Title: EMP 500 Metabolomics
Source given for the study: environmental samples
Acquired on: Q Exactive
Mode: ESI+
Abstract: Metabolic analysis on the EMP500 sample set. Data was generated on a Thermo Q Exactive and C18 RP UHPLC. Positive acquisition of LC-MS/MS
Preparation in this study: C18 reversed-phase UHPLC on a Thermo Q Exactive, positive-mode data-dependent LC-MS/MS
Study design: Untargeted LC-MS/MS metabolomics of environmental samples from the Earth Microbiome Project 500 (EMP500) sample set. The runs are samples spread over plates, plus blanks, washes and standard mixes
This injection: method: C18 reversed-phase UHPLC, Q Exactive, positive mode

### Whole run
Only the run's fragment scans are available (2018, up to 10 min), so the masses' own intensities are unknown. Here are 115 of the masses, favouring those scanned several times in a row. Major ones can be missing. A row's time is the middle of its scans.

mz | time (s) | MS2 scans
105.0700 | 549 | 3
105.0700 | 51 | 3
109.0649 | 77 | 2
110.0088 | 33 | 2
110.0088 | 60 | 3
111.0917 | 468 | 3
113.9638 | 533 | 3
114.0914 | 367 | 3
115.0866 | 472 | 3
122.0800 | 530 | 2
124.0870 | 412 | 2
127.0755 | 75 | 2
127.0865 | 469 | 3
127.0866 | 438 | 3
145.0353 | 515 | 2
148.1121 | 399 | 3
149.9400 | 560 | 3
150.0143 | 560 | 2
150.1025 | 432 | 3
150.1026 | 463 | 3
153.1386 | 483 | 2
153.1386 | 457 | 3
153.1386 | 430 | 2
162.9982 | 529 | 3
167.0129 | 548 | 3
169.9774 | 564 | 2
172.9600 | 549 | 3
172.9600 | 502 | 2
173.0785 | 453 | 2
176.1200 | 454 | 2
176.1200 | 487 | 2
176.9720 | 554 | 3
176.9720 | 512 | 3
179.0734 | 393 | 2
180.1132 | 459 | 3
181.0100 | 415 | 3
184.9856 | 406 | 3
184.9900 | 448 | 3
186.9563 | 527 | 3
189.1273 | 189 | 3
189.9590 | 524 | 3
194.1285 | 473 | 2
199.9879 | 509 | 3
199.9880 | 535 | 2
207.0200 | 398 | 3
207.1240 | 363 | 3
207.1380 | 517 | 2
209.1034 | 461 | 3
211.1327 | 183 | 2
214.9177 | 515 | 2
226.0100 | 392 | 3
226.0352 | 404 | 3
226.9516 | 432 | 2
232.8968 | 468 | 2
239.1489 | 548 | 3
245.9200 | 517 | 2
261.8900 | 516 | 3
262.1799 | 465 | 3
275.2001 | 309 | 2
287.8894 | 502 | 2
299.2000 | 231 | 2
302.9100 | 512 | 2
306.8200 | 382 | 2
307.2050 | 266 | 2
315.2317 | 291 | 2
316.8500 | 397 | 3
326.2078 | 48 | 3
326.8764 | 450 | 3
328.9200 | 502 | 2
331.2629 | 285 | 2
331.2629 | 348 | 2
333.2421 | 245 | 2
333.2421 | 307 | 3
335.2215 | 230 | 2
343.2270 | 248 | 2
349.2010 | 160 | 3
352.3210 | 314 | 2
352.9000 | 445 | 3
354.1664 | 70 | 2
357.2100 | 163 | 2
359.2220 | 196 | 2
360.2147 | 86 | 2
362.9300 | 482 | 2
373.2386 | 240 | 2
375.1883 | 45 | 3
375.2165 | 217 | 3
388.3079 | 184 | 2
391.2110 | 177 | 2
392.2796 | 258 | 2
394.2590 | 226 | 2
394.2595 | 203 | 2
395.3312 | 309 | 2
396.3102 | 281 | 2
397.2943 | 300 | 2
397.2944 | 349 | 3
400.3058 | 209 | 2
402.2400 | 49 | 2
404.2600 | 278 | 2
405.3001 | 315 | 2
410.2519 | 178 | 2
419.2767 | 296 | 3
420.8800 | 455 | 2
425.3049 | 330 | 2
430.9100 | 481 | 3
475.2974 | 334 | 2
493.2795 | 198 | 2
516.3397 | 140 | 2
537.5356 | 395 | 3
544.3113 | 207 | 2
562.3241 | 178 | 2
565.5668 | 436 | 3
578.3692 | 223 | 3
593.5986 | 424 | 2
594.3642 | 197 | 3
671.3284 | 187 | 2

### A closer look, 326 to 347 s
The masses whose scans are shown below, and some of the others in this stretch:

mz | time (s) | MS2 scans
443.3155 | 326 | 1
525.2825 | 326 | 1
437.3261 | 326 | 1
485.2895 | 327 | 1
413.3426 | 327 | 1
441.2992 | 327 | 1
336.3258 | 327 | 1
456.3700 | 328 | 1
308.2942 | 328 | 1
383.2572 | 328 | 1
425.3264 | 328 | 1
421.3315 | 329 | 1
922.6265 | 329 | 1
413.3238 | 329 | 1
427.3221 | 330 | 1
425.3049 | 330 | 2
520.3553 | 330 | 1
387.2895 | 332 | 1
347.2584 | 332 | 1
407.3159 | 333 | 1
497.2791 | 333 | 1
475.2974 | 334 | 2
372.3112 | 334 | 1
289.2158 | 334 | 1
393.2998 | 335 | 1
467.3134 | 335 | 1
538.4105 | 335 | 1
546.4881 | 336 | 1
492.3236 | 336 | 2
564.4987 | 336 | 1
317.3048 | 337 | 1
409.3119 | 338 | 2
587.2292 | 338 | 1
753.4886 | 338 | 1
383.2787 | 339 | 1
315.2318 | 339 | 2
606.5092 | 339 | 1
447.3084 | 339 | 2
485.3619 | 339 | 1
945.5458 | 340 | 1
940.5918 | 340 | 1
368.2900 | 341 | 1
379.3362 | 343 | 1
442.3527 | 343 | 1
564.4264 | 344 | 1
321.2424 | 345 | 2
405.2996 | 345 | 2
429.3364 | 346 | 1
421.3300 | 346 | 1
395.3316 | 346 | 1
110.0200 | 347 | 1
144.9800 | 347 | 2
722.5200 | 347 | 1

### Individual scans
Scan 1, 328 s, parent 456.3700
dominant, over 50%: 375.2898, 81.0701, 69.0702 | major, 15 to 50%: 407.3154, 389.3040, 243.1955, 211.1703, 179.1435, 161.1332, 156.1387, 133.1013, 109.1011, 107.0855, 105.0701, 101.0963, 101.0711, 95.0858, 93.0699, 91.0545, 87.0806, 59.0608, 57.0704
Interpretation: Ion formula probably C26H50NO5+. (p = 0.57).
Fragment ions: 57.0704: C4H9+; 69.0702: C5H9+; 81.0701: C6H9+; 87.0806: C5H11O+; 91.0545: C7H7+; 93.0699: C7H9+; 95.0858: C7H11+; 101.0963: C6H13O+; 105.0701: C8H9+; 107.0855: C8H11+; 109.1011: C8H13+; 156.1387: C9H18NO+; 161.1332: C12H17+; 179.1435: C12H19O+; 211.1703: C13H23O2+; 243.1955: C14H27O3+; 375.2898: C24H39O3+; 389.3040: C25H41O3+; 407.3154: C25H43O4+

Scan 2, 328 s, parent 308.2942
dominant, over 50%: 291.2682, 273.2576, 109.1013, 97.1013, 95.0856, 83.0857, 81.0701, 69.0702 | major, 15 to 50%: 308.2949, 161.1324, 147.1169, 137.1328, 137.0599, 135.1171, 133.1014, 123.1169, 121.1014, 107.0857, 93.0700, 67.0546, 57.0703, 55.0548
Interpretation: C20H38NO+; most likely C20H37NO as [M+H]+. No structure assigned. (p = 0.87).
Fragment ions: 55.0548: C4H7+; 57.0703: C4H9+; 67.0546: C5H7+; 69.0702: C5H9+; 81.0701: C6H9+; 83.0857: C6H11+; 93.0700: C7H9+; 95.0856: C7H11+; 97.1013: C7H13+; 107.0857: C8H11+; 109.1013: C8H13+; 123.1169: C9H15+; 135.1171: C10H15+; 137.1328: C10H17+; 147.1169: C11H15+; 161.1324: C12H17+; 273.2576: C20H33+; 291.2682: C20H35O+; 308.2949: precursor

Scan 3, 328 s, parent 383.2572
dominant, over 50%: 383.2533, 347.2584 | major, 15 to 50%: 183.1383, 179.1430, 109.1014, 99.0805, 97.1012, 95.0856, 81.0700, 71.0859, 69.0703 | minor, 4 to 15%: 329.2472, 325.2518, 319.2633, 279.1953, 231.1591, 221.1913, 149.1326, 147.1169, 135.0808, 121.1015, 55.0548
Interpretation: Candidate ion formulas, none certain: C25H35O3+ 0.85. If C25H35O3+: assigned product ions: 329.2472 C22H33O2+, 325.2518 C23H33O+, 279.1953 C17H27O3+, 221.1913 C15H25O+, 183.1383 C11H19O2+, 179.1430 C12H19O+, 149.1326 C11H17+, 147.1169 C11H15+, 135.0808 C9H11O+, 109.1014 C8H13+, 99.0805 C6H11O+, 97.1012 C7H13+, 95.0856 C7H11+, 81.0700 C6H9+, 71.0859 C5H11+, 69.0703 C5H9+, 55.0548 C4H7+.

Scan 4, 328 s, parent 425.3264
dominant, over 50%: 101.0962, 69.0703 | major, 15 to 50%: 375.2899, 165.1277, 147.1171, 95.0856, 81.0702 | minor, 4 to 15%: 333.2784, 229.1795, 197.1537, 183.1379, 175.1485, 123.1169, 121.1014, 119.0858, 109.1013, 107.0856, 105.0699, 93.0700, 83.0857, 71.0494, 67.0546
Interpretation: Ion formula C25H45O5+; adduct and structure open. (p = 0.95).
Fragment ions: 67.0546: C5H7+; 69.0703: C5H9+; 71.0494: C4H7O+; 81.0702: C6H9+; 83.0857: C6H11+; 93.0700: C7H9+; 95.0856: C7H11+; 101.0962: C6H13O+; 105.0699: C8H9+; 107.0856: C8H11+; 109.1013: C8H13+; 119.0858: C9H11+; 123.1169: C9H15+; 147.1171: C11H15+; 165.1277: C11H17O+; 175.1485: C13H19+; 183.1379: C11H19O2+; 197.1537: C12H21O2+; 229.1795: C13H25O3+; 333.2784: C22H37O2+; 375.2899: C24H39O3+

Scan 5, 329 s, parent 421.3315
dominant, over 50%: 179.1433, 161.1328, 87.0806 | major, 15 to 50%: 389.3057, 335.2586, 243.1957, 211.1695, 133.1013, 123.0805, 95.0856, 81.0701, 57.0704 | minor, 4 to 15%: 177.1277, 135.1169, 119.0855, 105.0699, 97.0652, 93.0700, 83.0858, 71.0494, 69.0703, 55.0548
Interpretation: Ion formula C26H45O4+; adduct and structure open. (p = 0.99).
Fragment ions: 55.0548: C4H7+; 57.0704: C4H9+; 69.0703: C5H9+; 71.0494: C4H7O+; 81.0701: C6H9+; 83.0858: C6H11+; 87.0806: C5H11O+; 93.0700: C7H9+; 95.0856: C7H11+; 97.0652: C6H9O+; 105.0699: C8H9+; 119.0855: C9H11+; 123.0805: C8H11O+; 135.1169: C10H15+; 161.1328: C12H17+; 177.1277: C12H17O+; 179.1433: C12H19O+; 211.1695: C13H23O2+; 243.1957: C14H27O3+; 335.2586: C21H35O3+; 389.3057: C25H41O3+

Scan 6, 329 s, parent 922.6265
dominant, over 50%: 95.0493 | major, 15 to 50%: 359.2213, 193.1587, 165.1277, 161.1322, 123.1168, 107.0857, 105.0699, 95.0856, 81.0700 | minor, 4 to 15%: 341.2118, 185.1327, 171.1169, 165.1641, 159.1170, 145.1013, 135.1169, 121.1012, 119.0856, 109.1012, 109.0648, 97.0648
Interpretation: By mass alone: 171.1169 C13H15+, 165.1641 C12H21+, 161.1322 C12H17+, 159.1170 C12H15+, 135.1169 C10H15+, 123.1168 C9H15+, 119.0856 C9H11+, 109.1012 C8H13+, 107.0857 C8H11+, 105.0699 C8H9+, 95.0856 C7H11+, 81.0700 C6H9+.

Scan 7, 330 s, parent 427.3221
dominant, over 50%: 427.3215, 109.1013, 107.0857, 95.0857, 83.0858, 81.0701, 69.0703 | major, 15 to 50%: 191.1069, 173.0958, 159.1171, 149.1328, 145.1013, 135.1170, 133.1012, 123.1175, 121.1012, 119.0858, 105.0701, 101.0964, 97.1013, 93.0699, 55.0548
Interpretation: Ion formula C28H43O3+; adduct and structure open. (p = 1.00). Class: Steroids and steroid derivatives.
Fragment ions: 55.0548: C4H7+; 69.0703: C5H9+; 81.0701: C6H9+; 83.0858: C6H11+; 93.0699: C7H9+; 95.0857: C7H11+; 97.1013: C7H13+; 101.0964: C6H13O+; 105.0701: C8H9+; 107.0857: C8H11+; 109.1013: C8H13+; 119.0858: C9H11+; 123.1175: C9H15+; 135.1170: C10H15+; 149.1328: C11H17+; 159.1171: C12H15+; 173.0958: C12H13O+; 191.1069: C12H15O2+; 427.3215: precursor

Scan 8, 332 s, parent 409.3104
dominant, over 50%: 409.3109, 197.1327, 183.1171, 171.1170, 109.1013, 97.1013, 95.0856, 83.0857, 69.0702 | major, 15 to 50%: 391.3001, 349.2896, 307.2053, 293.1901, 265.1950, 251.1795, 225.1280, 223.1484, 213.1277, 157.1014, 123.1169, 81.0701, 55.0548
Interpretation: C28H41O2+; most likely C28H40O2 as [M+H]+. No structure assigned. (p = 0.73).
Fragment ions: 55.0548: C4H7+; 69.0702: C5H9+; 81.0701: C6H9+; 83.0857: C6H11+; 95.0856: C7H11+; 97.1013: C7H13+; 109.1013: C8H13+; 123.1169: C9H15+; 157.1014: C12H13+; 171.1170: C13H15+; 183.1171: C14H15+; 197.1327: C15H17+; 213.1277: C15H17O+; 223.1484: C17H19+; 225.1280: C16H17O+; 251.1795: C19H23+; 265.1950: C20H25+; 293.1901: C21H25O+; 307.2053: C22H27O+; 349.2896: C26H37+; 391.3001: C28H39O+; 409.3109: precursor
Possible structures for C28H40O2 [M+H]+ (probability): Ganodermaside B, CC(C)C(C)C=CC(C)C1CC(O)C2=C3C=CC4=CC(=O)CCC4(C)C3CCC21C, p=0.21; CC(C)C(C)C=CC(C)(O)C1CCC2=C3C=CC4=CC(=O)CCC4(C)C3CCC21C, p=0.11; CC(C)C(C)C=CC(C)C1CCC2=C3C=CC4=CC(=O)CCC4(C)C3(O)CCC21C, p=0.04; something else, p=0.64

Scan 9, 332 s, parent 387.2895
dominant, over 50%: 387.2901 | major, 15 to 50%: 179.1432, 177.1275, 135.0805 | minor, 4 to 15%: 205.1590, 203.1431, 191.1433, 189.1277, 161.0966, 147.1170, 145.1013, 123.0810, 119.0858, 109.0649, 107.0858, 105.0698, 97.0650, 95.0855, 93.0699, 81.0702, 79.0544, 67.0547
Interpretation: C25H39O3+; most likely C25H38O3 as [M+H]+. No structure assigned. (p = 0.84). Class: Steroids and steroid derivatives.
Fragment ions: 67.0547: C5H7+; 79.0544: C6H7+; 81.0702: C6H9+; 93.0699: C7H9+; 95.0855: C7H11+; 97.0650: C6H9O+; 105.0698: C8H9+; 107.0858: C8H11+; 109.0649: C7H9O+; 119.0858: C9H11+; 123.0810: C8H11O+; 135.0805: C9H11O+; 147.1170: C11H15+; 161.0966: C11H13O+; 177.1275: C12H17O+; 179.1432: C12H19O+; 189.1277: C13H17O+; 191.1433: C13H19O+; 203.1431: C14H19O+; 205.1590: C14H21O+; 387.2901: precursor

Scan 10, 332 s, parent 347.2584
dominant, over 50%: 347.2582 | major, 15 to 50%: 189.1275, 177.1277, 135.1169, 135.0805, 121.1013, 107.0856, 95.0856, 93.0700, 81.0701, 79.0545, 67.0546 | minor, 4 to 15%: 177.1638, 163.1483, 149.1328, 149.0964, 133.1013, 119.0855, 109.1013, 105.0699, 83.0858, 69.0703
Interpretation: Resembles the [M+H]+ spectrum of FA 18:4 ethyl ester (m/z 305.2475); the precursor differs by +C2H2O. 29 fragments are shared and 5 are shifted. Likely C22H34O3, observed as [M+H]+. Treat the relationship as a lead only.
Fragment ions: 67.0546: C5H7+; 69.0703: C5H9+; 79.0545: C6H7+; 81.0701: C6H9+; 83.0858: C6H11+; 93.0700: C7H9+; 95.0856: C7H11+; 105.0699: C8H9+; 107.0856: C8H11+; 109.1013: C8H13+; 119.0855: C9H11+; 135.0805: C9H11O+; 135.1169: C10H15+; 149.0964: C10H13O+; 149.1328: C11H17+; 163.1483: C12H19+; 177.1277: C12H17O+; 189.1275: C13H17O+; 347.2582: precursor

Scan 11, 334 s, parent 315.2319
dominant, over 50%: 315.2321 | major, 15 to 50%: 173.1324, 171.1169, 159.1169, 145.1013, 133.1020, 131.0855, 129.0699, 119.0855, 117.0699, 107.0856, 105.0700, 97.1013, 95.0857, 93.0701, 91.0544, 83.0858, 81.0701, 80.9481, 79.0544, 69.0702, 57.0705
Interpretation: A weak lead: FA 20:5;O methyl ester, C21H32O3, [M+H-H2O]+. (p = 0.80).
Fragment ions: 57.0705: C4H9+; 69.0702: C5H9+; 79.0544: C6H7+; 81.0701: C6H9+; 83.0858: C6H11+; 91.0544: C7H7+; 93.0701: C7H9+; 95.0857: C7H11+; 97.1013: C7H13+; 105.0700: C8H9+; 107.0856: C8H11+; 117.0699: C9H9+; 119.0855: C9H11+; 129.0699: C10H9+; 159.1169: C12H15+; 171.1169: C13H15+; 173.1324: C13H17+; 315.2321: precursor

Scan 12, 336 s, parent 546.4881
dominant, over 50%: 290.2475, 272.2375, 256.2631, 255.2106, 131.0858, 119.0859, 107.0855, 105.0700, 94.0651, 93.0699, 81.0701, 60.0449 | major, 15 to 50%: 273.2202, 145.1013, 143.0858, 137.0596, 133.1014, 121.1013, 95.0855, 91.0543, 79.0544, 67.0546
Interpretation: C35H64NO3+; most likely C35H63NO3 as [M+H]+. No structure assigned. (p = 0.75).
Fragment ions: 60.0449: C2H6NO+; 67.0546: C5H7+; 79.0544: C6H7+; 81.0701: C6H9+; 91.0543: C7H7+; 93.0699: C7H9+; 94.0651: C6H8N+; 95.0855: C7H11+; 105.0700: C8H9+; 107.0855: C8H11+; 119.0859: C9H11+; 137.0596: C8H9O2+; 143.0858: C11H11+; 255.2106: C19H27+; 256.2631: C16H34NO+; 272.2375: C19H30N+; 273.2202: C19H29O+; 290.2475: C19H32NO+
Possible structures for C35H63NO3 [M+H]+ (probability): CCCCCCCCCCCCCCCC(=O)NC(CO)(CO)CCc1ccc(CCCCCCCC)cc1, p=0.49; something else, p=0.51

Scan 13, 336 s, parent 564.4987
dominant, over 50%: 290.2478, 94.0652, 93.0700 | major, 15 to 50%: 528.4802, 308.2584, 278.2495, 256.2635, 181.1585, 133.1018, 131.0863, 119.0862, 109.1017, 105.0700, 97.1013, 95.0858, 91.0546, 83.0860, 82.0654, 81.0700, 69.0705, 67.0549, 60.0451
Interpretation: Ion formula C35H66NO4+; adduct and structure open. (p = 1.00).
Fragment ions: 60.0451: C2H6NO+; 67.0549: C5H7+; 69.0705: C5H9+; 81.0700: C6H9+; 82.0654: C5H8N+; 83.0860: C6H11+; 91.0546: C7H7+; 93.0700: C7H9+; 94.0652: C6H8N+; 95.0858: C7H11+; 97.1013: C7H13+; 105.0700: C8H9+; 109.1017: C8H13+; 119.0862: C9H11+; 181.1585: C12H21O+; 256.2635: C16H34NO+; 278.2495: C18H32NO+; 290.2478: C19H32NO+; 308.2584: C19H34NO2+; 528.4802: C35H62NO2+

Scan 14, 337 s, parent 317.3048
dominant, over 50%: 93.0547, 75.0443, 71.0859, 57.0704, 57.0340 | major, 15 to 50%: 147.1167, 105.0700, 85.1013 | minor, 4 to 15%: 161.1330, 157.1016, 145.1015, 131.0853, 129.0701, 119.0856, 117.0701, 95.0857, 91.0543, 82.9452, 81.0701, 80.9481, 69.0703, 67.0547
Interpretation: Probably MG O-16:0, C19H40O3, as [M+H]+. (p = 0.77).
Fragment ions: 57.0340: C3H5O+; 57.0704: C4H9+; 67.0547: C5H7+; 69.0703: C5H9+; 71.0859: C5H11+; 75.0443: C3H7O2+; 81.0701: C6H9+; 85.1013: C6H13+; 93.0547: C3H9O3+; 95.0857: C7H11+

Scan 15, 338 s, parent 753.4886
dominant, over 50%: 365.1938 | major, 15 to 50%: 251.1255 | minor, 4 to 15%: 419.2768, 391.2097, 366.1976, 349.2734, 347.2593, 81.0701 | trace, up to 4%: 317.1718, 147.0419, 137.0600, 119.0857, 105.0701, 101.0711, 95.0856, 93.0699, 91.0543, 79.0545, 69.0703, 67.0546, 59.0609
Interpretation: Candidate ion formulas, none certain: C40H69N2O11+ 0.08.

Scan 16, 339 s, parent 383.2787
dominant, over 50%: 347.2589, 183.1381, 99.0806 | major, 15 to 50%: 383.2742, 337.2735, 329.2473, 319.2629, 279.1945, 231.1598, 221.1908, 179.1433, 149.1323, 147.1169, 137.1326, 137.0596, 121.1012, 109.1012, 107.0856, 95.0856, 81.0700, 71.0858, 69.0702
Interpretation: Ion formula C22H39O5+; adduct and structure open. (p = 1.00).
Fragment ions: 69.0702: C5H9+; 71.0858: C5H11+; 81.0700: C6H9+; 95.0856: C7H11+; 99.0806: C6H11O+; 107.0856: C8H11+; 109.1012: C8H13+; 137.0596: C8H9O2+; 137.1326: C10H17+; 147.1169: C11H15+; 149.1323: C11H17+; 179.1433: C12H19O+; 183.1381: C11H19O2+; 221.1908: C15H25O+; 231.1598: C12H23O4+; 279.1945: C17H27O3+; 319.2629: C21H35O2+; 329.2473: C22H33O2+; 337.2735: C21H37O3+; 347.2589: C22H35O3+

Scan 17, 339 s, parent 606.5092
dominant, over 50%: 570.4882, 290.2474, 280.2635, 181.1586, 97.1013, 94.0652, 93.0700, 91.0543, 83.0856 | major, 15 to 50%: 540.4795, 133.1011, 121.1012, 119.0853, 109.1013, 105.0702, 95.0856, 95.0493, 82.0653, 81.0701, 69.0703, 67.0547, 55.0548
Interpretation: Ion formula probably C37H68NO5+. (p = 0.77).
Fragment ions: 55.0548: C4H7+; 67.0547: C5H7+; 69.0703: C5H9+; 81.0701: C6H9+; 82.0653: C5H8N+; 83.0856: C6H11+; 91.0543: C7H7+; 93.0700: C7H9+; 94.0652: C6H8N+; 95.0493: C6H7O+; 95.0856: C7H11+; 97.1013: C7H13+; 105.0702: C8H9+; 109.1013: C8H13+; 119.0853: C9H11+; 181.1586: C12H21O+; 280.2635: C18H34NO+; 290.2474: C19H32NO+; 540.4795: C36H62NO2+; 570.4882: C37H64NO3+

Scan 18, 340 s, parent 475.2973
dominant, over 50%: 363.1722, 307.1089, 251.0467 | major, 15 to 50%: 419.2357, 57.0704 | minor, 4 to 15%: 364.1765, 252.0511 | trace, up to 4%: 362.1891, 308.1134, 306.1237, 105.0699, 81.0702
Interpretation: [M+H]+ of C28H43O4P; best candidate, uncertain: bis(2,4-ditert-butylphenyl) hydrogen phosphate, CC(C)(C)c1ccc(OP(=O)(O)Oc2ccc(C(C)(C)C)cc2C(C)(C)C)c(C(C)(C)C)c1. (p = 0.58). Class: Organic phosphoric acids and derivatives.
Fragment ions: 57.0704: C4H9+; 251.0467: C12H12O4P+; 307.1089: C16H20O4P+; 363.1722: C20H28O4P+; 419.2357: C24H36O4P+
Possible structures for C28H43O4P [M+H]+ (probability): bis(2,4-ditert-butylphenyl) hydrogen phosphate, CC(C)(C)c1ccc(OP(=O)(O)Oc2ccc(C(C)(C)C)cc2C(C)(C)C)c(C(C)(C)C)c1, p=0.58; something else, p=0.42

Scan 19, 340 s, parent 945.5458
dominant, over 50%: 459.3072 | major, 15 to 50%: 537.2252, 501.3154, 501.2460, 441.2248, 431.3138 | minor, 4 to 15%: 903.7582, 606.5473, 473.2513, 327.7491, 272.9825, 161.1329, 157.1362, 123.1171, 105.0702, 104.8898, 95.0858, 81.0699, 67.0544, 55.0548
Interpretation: By mass alone: 161.1329 C12H17+, 123.1171 C9H15+, 105.0702 C8H9+, 95.0858 C7H11+, 81.0699 C6H9+, 67.0544 C5H7+, 55.0548 C4H7+.

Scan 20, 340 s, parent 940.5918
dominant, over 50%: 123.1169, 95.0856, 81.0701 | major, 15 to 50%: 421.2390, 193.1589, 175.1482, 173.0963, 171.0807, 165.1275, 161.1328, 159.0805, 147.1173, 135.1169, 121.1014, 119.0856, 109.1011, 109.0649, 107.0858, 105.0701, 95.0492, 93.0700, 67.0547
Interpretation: By mass alone: 161.1328 C12H17+, 147.1173 C11H15+, 135.1169 C10H15+, 123.1169 C9H15+, 119.0856 C9H11+, 109.1011 C8H13+, 107.0858 C8H11+, 105.0701 C8H9+, 95.0856 C7H11+, 93.0700 C7H9+, 81.0701 C6H9+, 67.0547 C5H7+.

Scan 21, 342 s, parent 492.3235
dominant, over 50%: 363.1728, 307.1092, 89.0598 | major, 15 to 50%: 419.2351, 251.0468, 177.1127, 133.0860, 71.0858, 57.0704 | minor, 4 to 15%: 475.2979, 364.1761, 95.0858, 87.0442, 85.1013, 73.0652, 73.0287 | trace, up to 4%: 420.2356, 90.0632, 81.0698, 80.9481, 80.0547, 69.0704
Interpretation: Comes out with scan 18, and together they fit one molecule, C28H43O4P, as [M+H]+ there and [M+NH4]+ here. So this ion is probably C28H47NO4P+.
Fragment ions: 57.0704: C4H9+; 71.0858: C5H11+; 73.0652: C4H9O+; 85.1013: C6H13+; 95.0858: C7H11+; 251.0468: C12H12O4P+; 307.1092: C16H20O4P+; 363.1728: C20H28O4P+; 419.2351: C24H36O4P+; 475.2979: C28H44O4P+

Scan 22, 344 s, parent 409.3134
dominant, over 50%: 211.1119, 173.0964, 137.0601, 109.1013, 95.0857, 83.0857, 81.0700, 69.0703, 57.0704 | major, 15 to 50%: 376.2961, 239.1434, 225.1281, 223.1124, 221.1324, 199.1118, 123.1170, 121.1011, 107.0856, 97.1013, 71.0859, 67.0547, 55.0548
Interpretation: By mass alone: 123.1170 C9H15+, 109.1013 C8H13+, 107.0856 C8H11+, 97.1013 C7H13+, 95.0857 C7H11+, 83.0857 C6H11+, 81.0700 C6H9+, 71.0859 C5H11+, 69.0703 C5H9+, 67.0547 C5H7+, 57.0704 C4H9+, 55.0548 C4H7+.

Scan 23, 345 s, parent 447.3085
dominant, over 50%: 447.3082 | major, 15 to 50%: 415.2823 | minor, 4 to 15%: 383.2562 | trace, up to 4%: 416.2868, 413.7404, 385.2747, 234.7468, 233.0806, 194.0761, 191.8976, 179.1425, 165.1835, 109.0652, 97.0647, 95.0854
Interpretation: C25H44NaO5+; most likely C25H44O5 as [M+Na]+. No structure assigned. This ion alone may not settle the call. (p = 0.83).
Fragment ions: 95.0854: C7H11+; 97.0647: C6H9O+; 109.0652: C7H9O+; 179.1425: C12H19O+; 415.2823: C24H40NaO4+; 447.3082: precursor

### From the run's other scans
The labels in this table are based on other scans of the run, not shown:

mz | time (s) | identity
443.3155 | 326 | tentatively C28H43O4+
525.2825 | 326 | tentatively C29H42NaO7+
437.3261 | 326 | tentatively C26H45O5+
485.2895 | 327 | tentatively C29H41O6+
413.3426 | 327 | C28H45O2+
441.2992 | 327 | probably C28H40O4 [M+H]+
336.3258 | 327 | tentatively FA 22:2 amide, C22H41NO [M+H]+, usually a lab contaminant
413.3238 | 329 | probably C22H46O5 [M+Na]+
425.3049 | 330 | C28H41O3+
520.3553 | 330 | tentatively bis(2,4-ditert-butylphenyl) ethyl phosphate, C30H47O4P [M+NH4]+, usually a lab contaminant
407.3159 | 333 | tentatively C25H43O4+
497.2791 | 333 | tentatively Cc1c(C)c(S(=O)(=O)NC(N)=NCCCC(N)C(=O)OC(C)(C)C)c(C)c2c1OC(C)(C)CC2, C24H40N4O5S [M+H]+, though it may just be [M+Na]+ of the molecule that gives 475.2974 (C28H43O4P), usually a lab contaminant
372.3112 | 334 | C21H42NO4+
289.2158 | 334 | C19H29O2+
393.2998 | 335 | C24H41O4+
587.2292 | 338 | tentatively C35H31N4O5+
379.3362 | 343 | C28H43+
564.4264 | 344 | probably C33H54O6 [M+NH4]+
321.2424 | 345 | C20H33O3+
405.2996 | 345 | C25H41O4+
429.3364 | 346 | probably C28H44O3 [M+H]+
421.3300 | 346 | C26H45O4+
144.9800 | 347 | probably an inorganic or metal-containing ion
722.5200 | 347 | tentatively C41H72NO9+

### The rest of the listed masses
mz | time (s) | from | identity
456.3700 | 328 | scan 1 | tentatively C26H50NO5+
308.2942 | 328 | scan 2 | probably C20H37NO [M+H]+
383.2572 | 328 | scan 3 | no label
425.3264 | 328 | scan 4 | C25H45O5+
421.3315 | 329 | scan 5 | C26H45O4+
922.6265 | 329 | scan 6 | no label
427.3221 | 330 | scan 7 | C28H43O3+
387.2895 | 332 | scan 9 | probably C25H38O3 [M+H]+
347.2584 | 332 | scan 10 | probably C22H34O3 [M+H]+
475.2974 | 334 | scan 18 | tentatively bis(2,4-ditert-butylphenyl) hydrogen phosphate, C28H43O4P [M+H]+, usually a lab contaminant
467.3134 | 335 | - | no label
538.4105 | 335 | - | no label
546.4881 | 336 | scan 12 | probably C35H63NO3 [M+H]+
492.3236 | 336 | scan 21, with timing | probably [M+NH4]+ of the molecule that gives 475.2974 (C28H43O4P), usually a lab contaminant
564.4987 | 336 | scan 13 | C35H66NO4+
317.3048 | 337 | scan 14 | likely MG O-16:0, C19H40O3 [M+H]+
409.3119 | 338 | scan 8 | probably C28H40O2 [M+H]+
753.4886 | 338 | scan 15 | no label
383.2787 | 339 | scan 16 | C22H39O5+
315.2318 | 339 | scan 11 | tentatively FA 20:5;O methyl ester, C21H32O3 [M+H-H2O]+
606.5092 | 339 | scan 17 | tentatively C37H68NO5+
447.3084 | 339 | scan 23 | probably C25H44O5 [M+Na]+
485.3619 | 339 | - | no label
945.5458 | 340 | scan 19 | no label
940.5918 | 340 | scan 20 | no label
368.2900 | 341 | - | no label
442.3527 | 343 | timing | probably [M+NH4]+ of the molecule that gives 447.3084 (C25H44O5)
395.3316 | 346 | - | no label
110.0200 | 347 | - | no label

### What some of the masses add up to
- At 334 s, 2 masses probably come from one molecule, tentatively bis(2,4-ditert-butylphenyl) hydrogen phosphate (C28H43O4P), usually a lab contaminant: 475.2974 [M+H]+ and 492.3236 [M+NH4]+.
- At 339 s, 2 masses probably come from one molecule, C25H44O5: 447.3084 [M+Na]+ and 442.3527 [M+NH4]+.